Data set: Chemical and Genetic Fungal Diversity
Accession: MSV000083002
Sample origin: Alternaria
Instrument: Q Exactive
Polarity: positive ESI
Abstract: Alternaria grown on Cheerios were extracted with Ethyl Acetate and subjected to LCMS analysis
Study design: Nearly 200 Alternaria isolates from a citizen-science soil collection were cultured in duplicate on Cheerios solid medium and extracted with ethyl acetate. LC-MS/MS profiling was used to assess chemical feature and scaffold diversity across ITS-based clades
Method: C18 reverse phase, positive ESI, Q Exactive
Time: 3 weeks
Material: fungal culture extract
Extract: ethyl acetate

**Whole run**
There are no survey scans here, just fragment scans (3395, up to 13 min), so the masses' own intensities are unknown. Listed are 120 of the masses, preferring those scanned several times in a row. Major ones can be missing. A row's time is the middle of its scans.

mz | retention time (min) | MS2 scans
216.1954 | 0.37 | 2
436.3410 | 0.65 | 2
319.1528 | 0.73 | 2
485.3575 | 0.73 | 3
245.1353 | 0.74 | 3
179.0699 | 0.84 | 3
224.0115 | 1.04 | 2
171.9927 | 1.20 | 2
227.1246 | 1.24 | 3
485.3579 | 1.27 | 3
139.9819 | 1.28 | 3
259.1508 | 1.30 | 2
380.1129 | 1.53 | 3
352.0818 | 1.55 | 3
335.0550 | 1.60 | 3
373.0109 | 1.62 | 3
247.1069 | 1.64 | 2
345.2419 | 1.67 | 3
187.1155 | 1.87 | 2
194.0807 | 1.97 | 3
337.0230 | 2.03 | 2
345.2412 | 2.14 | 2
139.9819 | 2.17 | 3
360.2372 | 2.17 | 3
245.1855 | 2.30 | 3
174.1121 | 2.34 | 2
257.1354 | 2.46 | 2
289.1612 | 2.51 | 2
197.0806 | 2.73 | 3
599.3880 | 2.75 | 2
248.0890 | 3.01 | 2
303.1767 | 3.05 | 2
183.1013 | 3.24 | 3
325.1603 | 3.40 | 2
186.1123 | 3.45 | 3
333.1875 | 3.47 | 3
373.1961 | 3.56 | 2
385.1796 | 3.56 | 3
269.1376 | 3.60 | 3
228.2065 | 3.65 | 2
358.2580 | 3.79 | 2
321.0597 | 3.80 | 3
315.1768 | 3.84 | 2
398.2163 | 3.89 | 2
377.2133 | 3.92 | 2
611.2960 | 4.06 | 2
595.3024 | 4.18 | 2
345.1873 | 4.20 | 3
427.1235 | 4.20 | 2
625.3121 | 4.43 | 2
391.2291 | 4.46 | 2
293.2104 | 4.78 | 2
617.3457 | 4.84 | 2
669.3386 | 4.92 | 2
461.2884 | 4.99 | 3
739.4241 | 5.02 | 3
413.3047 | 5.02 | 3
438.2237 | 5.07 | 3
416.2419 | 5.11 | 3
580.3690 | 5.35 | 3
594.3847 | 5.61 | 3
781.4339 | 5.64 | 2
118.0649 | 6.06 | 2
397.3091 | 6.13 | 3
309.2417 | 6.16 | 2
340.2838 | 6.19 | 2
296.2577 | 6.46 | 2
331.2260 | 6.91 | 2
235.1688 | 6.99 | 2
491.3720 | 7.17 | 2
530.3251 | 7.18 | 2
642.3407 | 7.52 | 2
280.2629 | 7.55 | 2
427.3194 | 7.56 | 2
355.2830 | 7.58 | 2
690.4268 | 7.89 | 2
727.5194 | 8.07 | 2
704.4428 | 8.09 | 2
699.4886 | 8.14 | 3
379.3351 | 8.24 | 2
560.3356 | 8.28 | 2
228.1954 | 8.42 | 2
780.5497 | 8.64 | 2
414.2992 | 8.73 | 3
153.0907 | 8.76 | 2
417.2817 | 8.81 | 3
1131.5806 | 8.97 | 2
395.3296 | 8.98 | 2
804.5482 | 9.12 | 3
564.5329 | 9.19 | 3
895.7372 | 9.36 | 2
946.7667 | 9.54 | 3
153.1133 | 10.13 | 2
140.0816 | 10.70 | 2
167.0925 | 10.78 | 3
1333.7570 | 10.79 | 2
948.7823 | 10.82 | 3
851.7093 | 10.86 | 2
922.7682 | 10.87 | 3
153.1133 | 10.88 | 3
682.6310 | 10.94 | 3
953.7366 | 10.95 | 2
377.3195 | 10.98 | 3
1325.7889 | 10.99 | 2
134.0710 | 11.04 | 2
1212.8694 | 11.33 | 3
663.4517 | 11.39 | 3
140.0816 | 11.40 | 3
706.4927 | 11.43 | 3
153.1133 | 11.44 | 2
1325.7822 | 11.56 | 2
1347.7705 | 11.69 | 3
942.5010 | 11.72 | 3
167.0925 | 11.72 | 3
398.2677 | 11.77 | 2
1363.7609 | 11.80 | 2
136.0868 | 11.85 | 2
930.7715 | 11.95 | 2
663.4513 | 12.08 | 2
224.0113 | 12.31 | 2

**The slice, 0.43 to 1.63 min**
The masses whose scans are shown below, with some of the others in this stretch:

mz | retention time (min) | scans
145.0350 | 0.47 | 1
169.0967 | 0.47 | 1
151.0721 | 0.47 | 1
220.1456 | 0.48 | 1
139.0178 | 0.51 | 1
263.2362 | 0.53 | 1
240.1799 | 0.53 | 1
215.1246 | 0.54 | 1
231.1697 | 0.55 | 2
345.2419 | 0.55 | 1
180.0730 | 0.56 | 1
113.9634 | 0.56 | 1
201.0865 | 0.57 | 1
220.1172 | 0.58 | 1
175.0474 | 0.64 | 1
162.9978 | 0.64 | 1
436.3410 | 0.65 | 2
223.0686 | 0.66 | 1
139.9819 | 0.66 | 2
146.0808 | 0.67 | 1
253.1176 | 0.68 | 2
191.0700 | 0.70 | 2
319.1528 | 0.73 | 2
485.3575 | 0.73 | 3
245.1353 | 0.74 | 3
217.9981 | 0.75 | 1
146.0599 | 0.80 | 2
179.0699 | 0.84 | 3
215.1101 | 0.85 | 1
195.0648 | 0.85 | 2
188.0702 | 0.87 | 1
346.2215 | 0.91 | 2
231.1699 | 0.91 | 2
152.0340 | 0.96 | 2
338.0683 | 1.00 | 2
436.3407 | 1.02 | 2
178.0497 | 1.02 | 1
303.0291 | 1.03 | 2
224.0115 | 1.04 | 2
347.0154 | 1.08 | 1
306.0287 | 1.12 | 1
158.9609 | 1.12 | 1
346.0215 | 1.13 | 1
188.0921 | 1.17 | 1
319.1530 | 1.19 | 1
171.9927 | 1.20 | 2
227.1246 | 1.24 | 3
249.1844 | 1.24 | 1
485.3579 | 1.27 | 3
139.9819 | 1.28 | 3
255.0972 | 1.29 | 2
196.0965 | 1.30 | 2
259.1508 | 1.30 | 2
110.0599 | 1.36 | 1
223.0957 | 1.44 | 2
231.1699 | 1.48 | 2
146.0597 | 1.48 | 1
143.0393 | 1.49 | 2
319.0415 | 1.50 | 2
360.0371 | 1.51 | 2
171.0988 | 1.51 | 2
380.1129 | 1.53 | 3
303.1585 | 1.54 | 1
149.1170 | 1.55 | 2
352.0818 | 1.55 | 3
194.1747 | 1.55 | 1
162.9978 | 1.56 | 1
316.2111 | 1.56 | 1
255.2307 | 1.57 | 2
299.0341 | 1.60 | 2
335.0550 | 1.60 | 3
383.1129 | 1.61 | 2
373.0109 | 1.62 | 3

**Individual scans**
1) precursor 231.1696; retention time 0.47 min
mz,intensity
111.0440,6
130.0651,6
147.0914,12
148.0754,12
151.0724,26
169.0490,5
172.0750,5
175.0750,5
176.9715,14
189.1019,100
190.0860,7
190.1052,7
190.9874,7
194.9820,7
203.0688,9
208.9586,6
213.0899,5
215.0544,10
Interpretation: Composition C11H23N2O3+; not identified further. A better scan would help confirm this. Much of the strong signal is not assigned to this ion.

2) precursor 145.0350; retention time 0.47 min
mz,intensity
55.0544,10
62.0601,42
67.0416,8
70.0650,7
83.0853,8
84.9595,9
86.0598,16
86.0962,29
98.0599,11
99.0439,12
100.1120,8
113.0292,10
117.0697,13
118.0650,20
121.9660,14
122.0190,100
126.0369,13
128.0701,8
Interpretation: By mass alone: 99.0439 C5H7O2+. Formula: undetermined. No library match.

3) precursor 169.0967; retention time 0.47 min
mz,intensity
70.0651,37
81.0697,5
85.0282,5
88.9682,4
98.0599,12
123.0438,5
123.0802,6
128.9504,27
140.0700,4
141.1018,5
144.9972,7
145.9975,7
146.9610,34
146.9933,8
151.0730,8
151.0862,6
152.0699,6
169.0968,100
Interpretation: Neutral losses: NH3 to 152.0699, H2O to 151.0862, CO to 141.1018. Assigned ions: 151.0862 C8H11N2O+, 98.0599 C5H8NO+, 70.0651 C4H8N+. [M+H]+ of C8H12N2O2; best candidate, uncertain: Cyclo(-Ala-Pro), CC1N=C(O)C2CCCN2C1=O.

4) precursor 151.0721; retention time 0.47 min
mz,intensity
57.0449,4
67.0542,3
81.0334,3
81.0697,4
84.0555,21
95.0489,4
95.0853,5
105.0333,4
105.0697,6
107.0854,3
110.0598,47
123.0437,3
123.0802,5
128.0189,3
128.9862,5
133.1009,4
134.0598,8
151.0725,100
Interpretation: By mass alone: 110.0598 C6H8NO+, 95.0853 C7H11+, 95.0489 C6H7O+, 84.0555 C3H6N3+, 81.0697 C6H9+. Formula: undetermined. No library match.

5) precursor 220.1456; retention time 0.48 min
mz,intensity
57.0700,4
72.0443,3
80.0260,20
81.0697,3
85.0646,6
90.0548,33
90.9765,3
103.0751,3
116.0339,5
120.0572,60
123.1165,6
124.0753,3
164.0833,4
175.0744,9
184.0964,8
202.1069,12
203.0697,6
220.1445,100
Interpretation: Likely formula C11H22ClNO ([M+H]+, ion C11H23ClNO+). A better scan would help confirm this. (p = 0.78).
Ranked candidates for C11H22ClNO [M+H]+: CC1(C)CC(O)CC(C)(C)N1CCCl (in silico) (0.15); not listed (0.85)

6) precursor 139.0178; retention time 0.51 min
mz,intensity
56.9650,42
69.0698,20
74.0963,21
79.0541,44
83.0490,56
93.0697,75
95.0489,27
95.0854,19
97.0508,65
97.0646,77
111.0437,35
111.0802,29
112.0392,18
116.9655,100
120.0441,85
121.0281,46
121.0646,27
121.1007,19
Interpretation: Formula: undetermined. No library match.

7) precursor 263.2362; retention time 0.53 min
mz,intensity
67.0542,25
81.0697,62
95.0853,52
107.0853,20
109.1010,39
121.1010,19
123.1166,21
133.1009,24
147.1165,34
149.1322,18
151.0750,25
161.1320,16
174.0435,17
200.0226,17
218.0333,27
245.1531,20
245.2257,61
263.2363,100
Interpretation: Neutral losses: H2O to 245.2257. Peaks explained: 245.2257 C18H29+, 95.0853 C7H11+, 81.0697 C6H9+. A weak lead: FA 18:2, C18H32O2, [M+H-H2O]+. (p = 0.65)

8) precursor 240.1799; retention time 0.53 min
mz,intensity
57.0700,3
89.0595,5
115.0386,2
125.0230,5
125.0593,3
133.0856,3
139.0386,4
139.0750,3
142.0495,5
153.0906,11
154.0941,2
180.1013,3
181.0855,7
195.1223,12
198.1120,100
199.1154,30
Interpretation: Neutral losses: C2H7N to 195.1223. Tentative composition C10H26NO5+. A better scan would help confirm this. Much of the strong signal is not assigned to this ion.

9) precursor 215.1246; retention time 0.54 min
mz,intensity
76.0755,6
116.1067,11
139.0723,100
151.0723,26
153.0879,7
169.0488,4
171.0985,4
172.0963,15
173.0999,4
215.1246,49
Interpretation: [M+H]+ of C7H14N6O2; best candidate, uncertain: 2-N,4-N-bis(methoxymethyl)-1,3,5-triazine-2,4,6-triamine, COCNc1nc(N)nc(NCOC)n1. (p = 0.67). Class: Triazines.
Ranked candidates for C7H14N6O2 [M+H]+: 2-N,4-N-bis(methoxymethyl)-1,3,5-triazine-2,4,6-triamine, COCNc1nc(N)nc(NCOC)n1 (0.67); 2-N,2-N-bis(methoxymethyl)-1,3,5-triazine-2,4,6-triamine, COCN(COC)c1nc(N)nc(N)n1 (0.10); not listed (0.23)

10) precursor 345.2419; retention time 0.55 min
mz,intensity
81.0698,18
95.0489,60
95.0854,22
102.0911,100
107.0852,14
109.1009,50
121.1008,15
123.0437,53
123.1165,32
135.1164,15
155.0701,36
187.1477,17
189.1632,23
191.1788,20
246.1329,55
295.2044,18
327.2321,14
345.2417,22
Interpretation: Neutral losses: H2O to 327.2321. Fragments: 155.0701 C8H11O3+, 123.0437 C7H7O2+, 109.1009 C8H13+, 95.0489 C6H7O+. Composition C22H33O3+; not identified further. (p = 0.98) Class: Prenol lipids.

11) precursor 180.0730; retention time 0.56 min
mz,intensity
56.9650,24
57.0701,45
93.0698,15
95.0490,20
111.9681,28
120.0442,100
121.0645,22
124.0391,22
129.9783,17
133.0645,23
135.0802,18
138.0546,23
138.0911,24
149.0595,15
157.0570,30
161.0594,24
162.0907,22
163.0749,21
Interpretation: Tentative composition C10H11O3+. The selected precursor is its M+1 isotope peak.

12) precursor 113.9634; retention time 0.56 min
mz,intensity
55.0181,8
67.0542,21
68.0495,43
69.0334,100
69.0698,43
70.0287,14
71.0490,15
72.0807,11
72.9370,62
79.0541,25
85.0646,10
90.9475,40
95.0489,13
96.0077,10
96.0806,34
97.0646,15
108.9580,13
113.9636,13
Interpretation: Formula: undetermined. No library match.

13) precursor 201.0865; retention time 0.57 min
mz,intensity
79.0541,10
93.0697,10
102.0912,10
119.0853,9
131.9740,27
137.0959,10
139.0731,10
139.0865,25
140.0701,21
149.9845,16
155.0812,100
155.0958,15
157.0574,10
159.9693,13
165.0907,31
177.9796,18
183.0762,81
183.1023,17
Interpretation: Neutral losses: H2O to 183.0762, CH2O2 to 155.0812. Peaks explained: 183.0762 C8H11N2O3+, 155.0812 C7H11N2O2+. Tentative composition C8H13N2O4+. (p = 0.80)

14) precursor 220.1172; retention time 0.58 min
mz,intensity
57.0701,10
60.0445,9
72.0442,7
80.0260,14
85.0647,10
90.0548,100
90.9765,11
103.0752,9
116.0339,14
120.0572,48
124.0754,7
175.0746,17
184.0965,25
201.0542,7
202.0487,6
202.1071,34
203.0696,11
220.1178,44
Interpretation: Neutral losses: H2O to 202.1071, 2 H2O to 184.0965. Fragment formulas: 202.1071 C9H16NO4+, 184.0965 C9H14NO3+, 116.0339 C4H6NO3+, 90.0548 C3H8NO2+. [M+H]+ of C9H17NO5, probably pantothenic acid, CC(C)(CO)C(O)C(=O)NCCC(=O)O. (p = 0.80).
Ranked candidates for C9H17NO5 [M+H]+: pantothenic acid, CC(C)(CO)C(O)C(=O)NCCC(=O)O (0.80); not listed (0.20)

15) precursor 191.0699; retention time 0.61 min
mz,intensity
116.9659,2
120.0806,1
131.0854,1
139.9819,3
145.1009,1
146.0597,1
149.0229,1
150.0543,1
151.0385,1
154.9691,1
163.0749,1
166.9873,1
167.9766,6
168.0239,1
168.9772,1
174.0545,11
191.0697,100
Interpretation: Tentative composition C11H11O3+. A better scan would help confirm this.

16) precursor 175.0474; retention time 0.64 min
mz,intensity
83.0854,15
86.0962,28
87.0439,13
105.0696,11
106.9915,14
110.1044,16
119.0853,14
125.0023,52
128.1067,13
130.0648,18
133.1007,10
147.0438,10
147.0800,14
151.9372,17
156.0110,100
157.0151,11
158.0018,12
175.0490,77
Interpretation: Formula: undetermined. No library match.

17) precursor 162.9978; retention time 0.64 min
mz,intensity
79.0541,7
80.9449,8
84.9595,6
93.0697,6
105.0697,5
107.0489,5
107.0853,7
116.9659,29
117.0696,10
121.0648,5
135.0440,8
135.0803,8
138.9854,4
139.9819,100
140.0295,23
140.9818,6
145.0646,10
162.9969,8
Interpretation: Likely inorganic or metal-containing ion. A better scan would help confirm this. (p = 0.78)

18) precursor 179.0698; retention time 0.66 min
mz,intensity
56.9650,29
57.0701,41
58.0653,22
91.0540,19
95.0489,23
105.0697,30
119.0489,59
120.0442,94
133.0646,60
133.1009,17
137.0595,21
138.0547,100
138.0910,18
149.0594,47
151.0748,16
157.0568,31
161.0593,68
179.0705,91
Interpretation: Neutral losses: H2O to 161.0593, CH2O to 149.0594, CH2O2 to 133.0646, C2H4O2 to 119.0489. Assigned ions: 161.0593 C10H9O2+, 149.0594 C9H9O2+, 133.0646 C9H9O+, 119.0489 C8H7O+, 105.0697 C8H9+, 95.0489 C6H7O+. Likely formula C10H10O3 ([M+H]+, ion C10H11O3+).

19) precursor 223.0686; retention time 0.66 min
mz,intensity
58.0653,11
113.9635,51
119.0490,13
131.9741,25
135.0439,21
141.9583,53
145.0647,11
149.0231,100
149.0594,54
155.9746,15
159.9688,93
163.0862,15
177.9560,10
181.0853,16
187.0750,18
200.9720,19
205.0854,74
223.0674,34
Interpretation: Composition C8H12N2NaO4+; not identified further. Another ion of the same compound would help confirm this. Much of the strong signal is not assigned to this ion.

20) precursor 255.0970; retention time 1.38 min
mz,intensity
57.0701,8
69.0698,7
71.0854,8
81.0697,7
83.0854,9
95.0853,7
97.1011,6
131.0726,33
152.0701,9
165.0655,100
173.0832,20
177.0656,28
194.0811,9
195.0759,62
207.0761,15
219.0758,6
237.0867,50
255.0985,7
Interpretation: Fragments: 237.0867 C11H13N2O4+, 195.0759 C9H11N2O3+, 177.0656 C9H9N2O2+, 165.0655 C8H9N2O2+. Composition C11H15N2O5+; not identified further. (p = 1.00) Class: Benzene and substituted derivatives.

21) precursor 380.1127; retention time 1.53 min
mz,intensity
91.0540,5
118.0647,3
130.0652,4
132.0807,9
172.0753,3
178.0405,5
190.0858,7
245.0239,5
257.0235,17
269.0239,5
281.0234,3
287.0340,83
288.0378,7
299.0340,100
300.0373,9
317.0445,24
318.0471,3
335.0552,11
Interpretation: Neutral losses: C2H7N to 335.0552. By mass alone: 132.0807 C9H10N+. Formula: undetermined. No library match.

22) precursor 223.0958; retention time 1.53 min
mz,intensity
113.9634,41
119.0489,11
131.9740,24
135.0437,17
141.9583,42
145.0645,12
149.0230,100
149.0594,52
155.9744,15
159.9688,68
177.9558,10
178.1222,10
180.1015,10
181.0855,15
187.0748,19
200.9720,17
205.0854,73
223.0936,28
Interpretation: Fragment formulas: 205.0854 C12H13O3+, 187.0748 C12H11O2+, 181.0855 C10H13O3+, 149.0594 C9H9O2+, 149.0230 C8H5O3+, 135.0437 C8H7O2+. Likely formula C12H14O4 ([M+H]+, ion C12H15O4+). (p = 0.98)

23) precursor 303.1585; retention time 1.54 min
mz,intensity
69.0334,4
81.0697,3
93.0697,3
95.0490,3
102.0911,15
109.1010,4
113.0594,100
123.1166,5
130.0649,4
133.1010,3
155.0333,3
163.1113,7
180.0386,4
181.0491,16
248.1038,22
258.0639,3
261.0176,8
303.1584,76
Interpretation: Peaks explained: 181.0491 C9H9O4+, 163.1113 C11H15O+, 123.1166 C9H15+, 113.0594 C6H9O2+. Tentative composition C18H23O4+. (p = 0.81)

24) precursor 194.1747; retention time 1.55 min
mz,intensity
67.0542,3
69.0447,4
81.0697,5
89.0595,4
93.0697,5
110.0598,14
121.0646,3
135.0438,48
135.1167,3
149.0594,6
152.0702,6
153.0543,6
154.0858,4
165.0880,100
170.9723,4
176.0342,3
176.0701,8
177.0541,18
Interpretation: Formula: undetermined. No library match.

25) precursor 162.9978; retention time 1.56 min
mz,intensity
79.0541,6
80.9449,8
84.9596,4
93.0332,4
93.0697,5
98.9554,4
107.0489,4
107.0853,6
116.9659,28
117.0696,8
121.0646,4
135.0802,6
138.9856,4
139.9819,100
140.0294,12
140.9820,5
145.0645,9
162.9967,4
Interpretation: Likely inorganic or metal-containing ion. A better scan would help confirm this. (p = 0.78)

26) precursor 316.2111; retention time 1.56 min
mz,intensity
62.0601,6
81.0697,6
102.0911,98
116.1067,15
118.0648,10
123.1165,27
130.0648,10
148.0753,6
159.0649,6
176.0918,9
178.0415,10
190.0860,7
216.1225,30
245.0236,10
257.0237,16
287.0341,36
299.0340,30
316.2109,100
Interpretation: Fragments: 216.1225 C10H18NO4+, 123.1165 C9H15+, 102.0911 C5H12NO+. Tentatively COC(=O)CCC(=O)OCCN1C(C)(C)CC(O)CC1(C)C or a related isomer (C16H29NO5, [M+H]+). (p = 0.51).
Ranked candidates for C16H29NO5 [M+H]+: COC(=O)CCC(=O)OCCN1C(C)(C)CC(O)CC1(C)C (0.12); C=C(CC(=O)OC)OOCCN1C(C)(C)CC(O)CC1(C)C (0.03); not listed (0.85)

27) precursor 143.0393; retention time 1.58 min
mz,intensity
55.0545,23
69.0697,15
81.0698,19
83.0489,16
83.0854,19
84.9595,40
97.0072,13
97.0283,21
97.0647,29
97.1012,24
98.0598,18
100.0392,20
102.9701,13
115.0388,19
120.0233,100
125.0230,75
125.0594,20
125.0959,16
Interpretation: By mass alone: 98.0598 C5H8NO+, 97.0647 C6H9O+, 83.0489 C5H7O+, 81.0698 C6H9+, 55.0545 C4H7+. Formula: undetermined. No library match.

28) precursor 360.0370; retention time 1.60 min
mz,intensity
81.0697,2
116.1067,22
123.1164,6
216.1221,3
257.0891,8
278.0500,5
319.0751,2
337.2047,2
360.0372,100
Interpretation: By mass alone: 123.1164 C9H15+, 116.1067 C6H14NO+, 81.0697 C6H9+. Tentative formulas, best first: C12H17ClNNaO6P+ 0.15. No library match.

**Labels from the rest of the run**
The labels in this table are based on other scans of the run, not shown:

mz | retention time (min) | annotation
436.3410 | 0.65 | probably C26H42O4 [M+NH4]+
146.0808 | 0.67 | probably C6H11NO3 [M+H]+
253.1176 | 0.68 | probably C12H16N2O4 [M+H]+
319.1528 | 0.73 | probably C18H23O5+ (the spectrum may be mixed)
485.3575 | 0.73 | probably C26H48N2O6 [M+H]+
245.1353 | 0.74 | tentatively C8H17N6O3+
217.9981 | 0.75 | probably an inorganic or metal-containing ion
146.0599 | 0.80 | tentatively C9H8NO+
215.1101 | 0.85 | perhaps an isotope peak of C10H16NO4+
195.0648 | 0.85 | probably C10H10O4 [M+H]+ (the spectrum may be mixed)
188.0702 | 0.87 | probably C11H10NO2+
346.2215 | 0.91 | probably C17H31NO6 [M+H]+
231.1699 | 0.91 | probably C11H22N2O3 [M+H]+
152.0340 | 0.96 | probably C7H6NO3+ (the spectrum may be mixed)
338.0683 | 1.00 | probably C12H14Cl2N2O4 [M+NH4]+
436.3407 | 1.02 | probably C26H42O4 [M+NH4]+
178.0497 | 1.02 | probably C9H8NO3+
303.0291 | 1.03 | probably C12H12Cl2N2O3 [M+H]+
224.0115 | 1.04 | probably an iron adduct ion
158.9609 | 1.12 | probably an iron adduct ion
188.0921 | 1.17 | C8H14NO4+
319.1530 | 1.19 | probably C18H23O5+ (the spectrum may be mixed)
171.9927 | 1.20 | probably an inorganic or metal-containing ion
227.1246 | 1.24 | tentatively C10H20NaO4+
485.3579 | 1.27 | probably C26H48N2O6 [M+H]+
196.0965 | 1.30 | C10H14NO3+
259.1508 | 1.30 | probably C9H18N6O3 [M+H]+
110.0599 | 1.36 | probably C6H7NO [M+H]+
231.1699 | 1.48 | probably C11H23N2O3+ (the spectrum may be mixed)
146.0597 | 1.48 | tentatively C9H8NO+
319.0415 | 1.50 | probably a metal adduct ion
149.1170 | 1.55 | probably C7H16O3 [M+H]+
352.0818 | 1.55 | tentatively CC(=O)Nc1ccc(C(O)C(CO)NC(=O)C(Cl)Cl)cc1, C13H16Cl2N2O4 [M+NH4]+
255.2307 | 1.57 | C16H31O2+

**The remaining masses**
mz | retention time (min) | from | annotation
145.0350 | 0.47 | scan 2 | unknown
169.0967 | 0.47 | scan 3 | tentatively Cyclo(-Ala-Pro), C8H12N2O2 [M+H]+
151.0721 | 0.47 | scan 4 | unknown
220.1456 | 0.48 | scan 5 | probably C11H22ClNO [M+H]+
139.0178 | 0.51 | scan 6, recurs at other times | unknown (perhaps background, or a peak's tail)
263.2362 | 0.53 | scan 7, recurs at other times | tentatively FA 18:2, C18H32O2 [M+H-H2O]+ (perhaps background, or a peak's tail)
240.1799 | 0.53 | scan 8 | tentatively C10H26NO5+ (the spectrum may be mixed)
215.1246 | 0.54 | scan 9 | tentatively 2-N,4-N-bis(methoxymethyl)-1,3,5-triazine-2,4,6-triamine, C7H14N6O2 [M+H]+, usually a lab contaminant
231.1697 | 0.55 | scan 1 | probably C11H23N2O3+ (the spectrum may be mixed)
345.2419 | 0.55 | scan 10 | C22H33O3+
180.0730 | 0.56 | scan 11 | perhaps an isotope peak of C10H11O3+
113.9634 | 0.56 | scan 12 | unknown
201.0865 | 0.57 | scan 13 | tentatively C8H13N2O4+
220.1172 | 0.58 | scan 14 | likely pantothenic acid, C9H17NO5 [M+H]+
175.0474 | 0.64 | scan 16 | unknown
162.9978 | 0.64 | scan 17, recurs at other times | probably an inorganic or metal-containing ion (perhaps background, or a peak's tail)
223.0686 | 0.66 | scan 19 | probably C8H12N2NaO4+ (the spectrum may be mixed)
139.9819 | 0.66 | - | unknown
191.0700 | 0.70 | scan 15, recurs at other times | tentatively C11H11O3+ (perhaps background, or a peak's tail)
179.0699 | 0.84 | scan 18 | probably C10H10O3 [M+H]+
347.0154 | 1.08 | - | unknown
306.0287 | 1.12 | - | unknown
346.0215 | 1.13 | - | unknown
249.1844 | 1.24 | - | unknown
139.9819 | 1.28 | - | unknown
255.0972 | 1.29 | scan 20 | C11H15N2O5+
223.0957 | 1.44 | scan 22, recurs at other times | probably C12H14O4 [M+H]+ (perhaps background, or a peak's tail)
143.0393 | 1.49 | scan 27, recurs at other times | unknown (perhaps background, or a peak's tail)
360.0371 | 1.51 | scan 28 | unknown
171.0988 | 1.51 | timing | probably [M+Na]+ of the molecule that gives 149.1170 (C7H16O3)
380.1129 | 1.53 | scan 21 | unknown
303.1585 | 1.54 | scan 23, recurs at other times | tentatively C18H23O4+ (perhaps background, or a peak's tail)
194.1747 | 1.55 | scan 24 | unknown
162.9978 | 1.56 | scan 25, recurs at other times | probably an inorganic or metal-containing ion (perhaps background, or a peak's tail)
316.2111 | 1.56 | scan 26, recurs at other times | tentatively COC(=O)CCC(=O)OCCN1C(C)(C)CC(O)CC1(C)C or an isomer, C16H29NO5 [M+H]+, usually a lab contaminant (perhaps background, or a peak's tail)
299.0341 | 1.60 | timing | probably [M+H-2H2O]+ of the molecule that gives 352.0818 (tentatively CC(=O)Nc1ccc(C(O)C(CO)NC(=O)C(Cl)Cl)cc1)
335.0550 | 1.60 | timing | probably [M+H]+ of the molecule that gives 352.0818 (tentatively CC(=O)Nc1ccc(C(O)C(CO)NC(=O)C(Cl)Cl)cc1)
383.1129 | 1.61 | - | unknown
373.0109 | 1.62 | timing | probably [M+K]+ of the molecule that gives 352.0818 (tentatively CC(=O)Nc1ccc(C(O)C(CO)NC(=O)C(Cl)Cl)cc1)

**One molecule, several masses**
- At 1.55 min, 2 masses probably come from one molecule, C7H16O3: 149.1170 [M+H]+ and 171.0988 [M+Na]+.
- At 1.55 min, 4 masses probably come from one molecule, tentatively CC(=O)Nc1ccc(C(O)C(CO)NC(=O)C(Cl)Cl)cc1 (C13H16Cl2N2O4): 352.0818 [M+NH4]+, 335.0550 [M+H]+, 373.0109 [M+K]+ and 299.0341 [M+H-2H2O]+.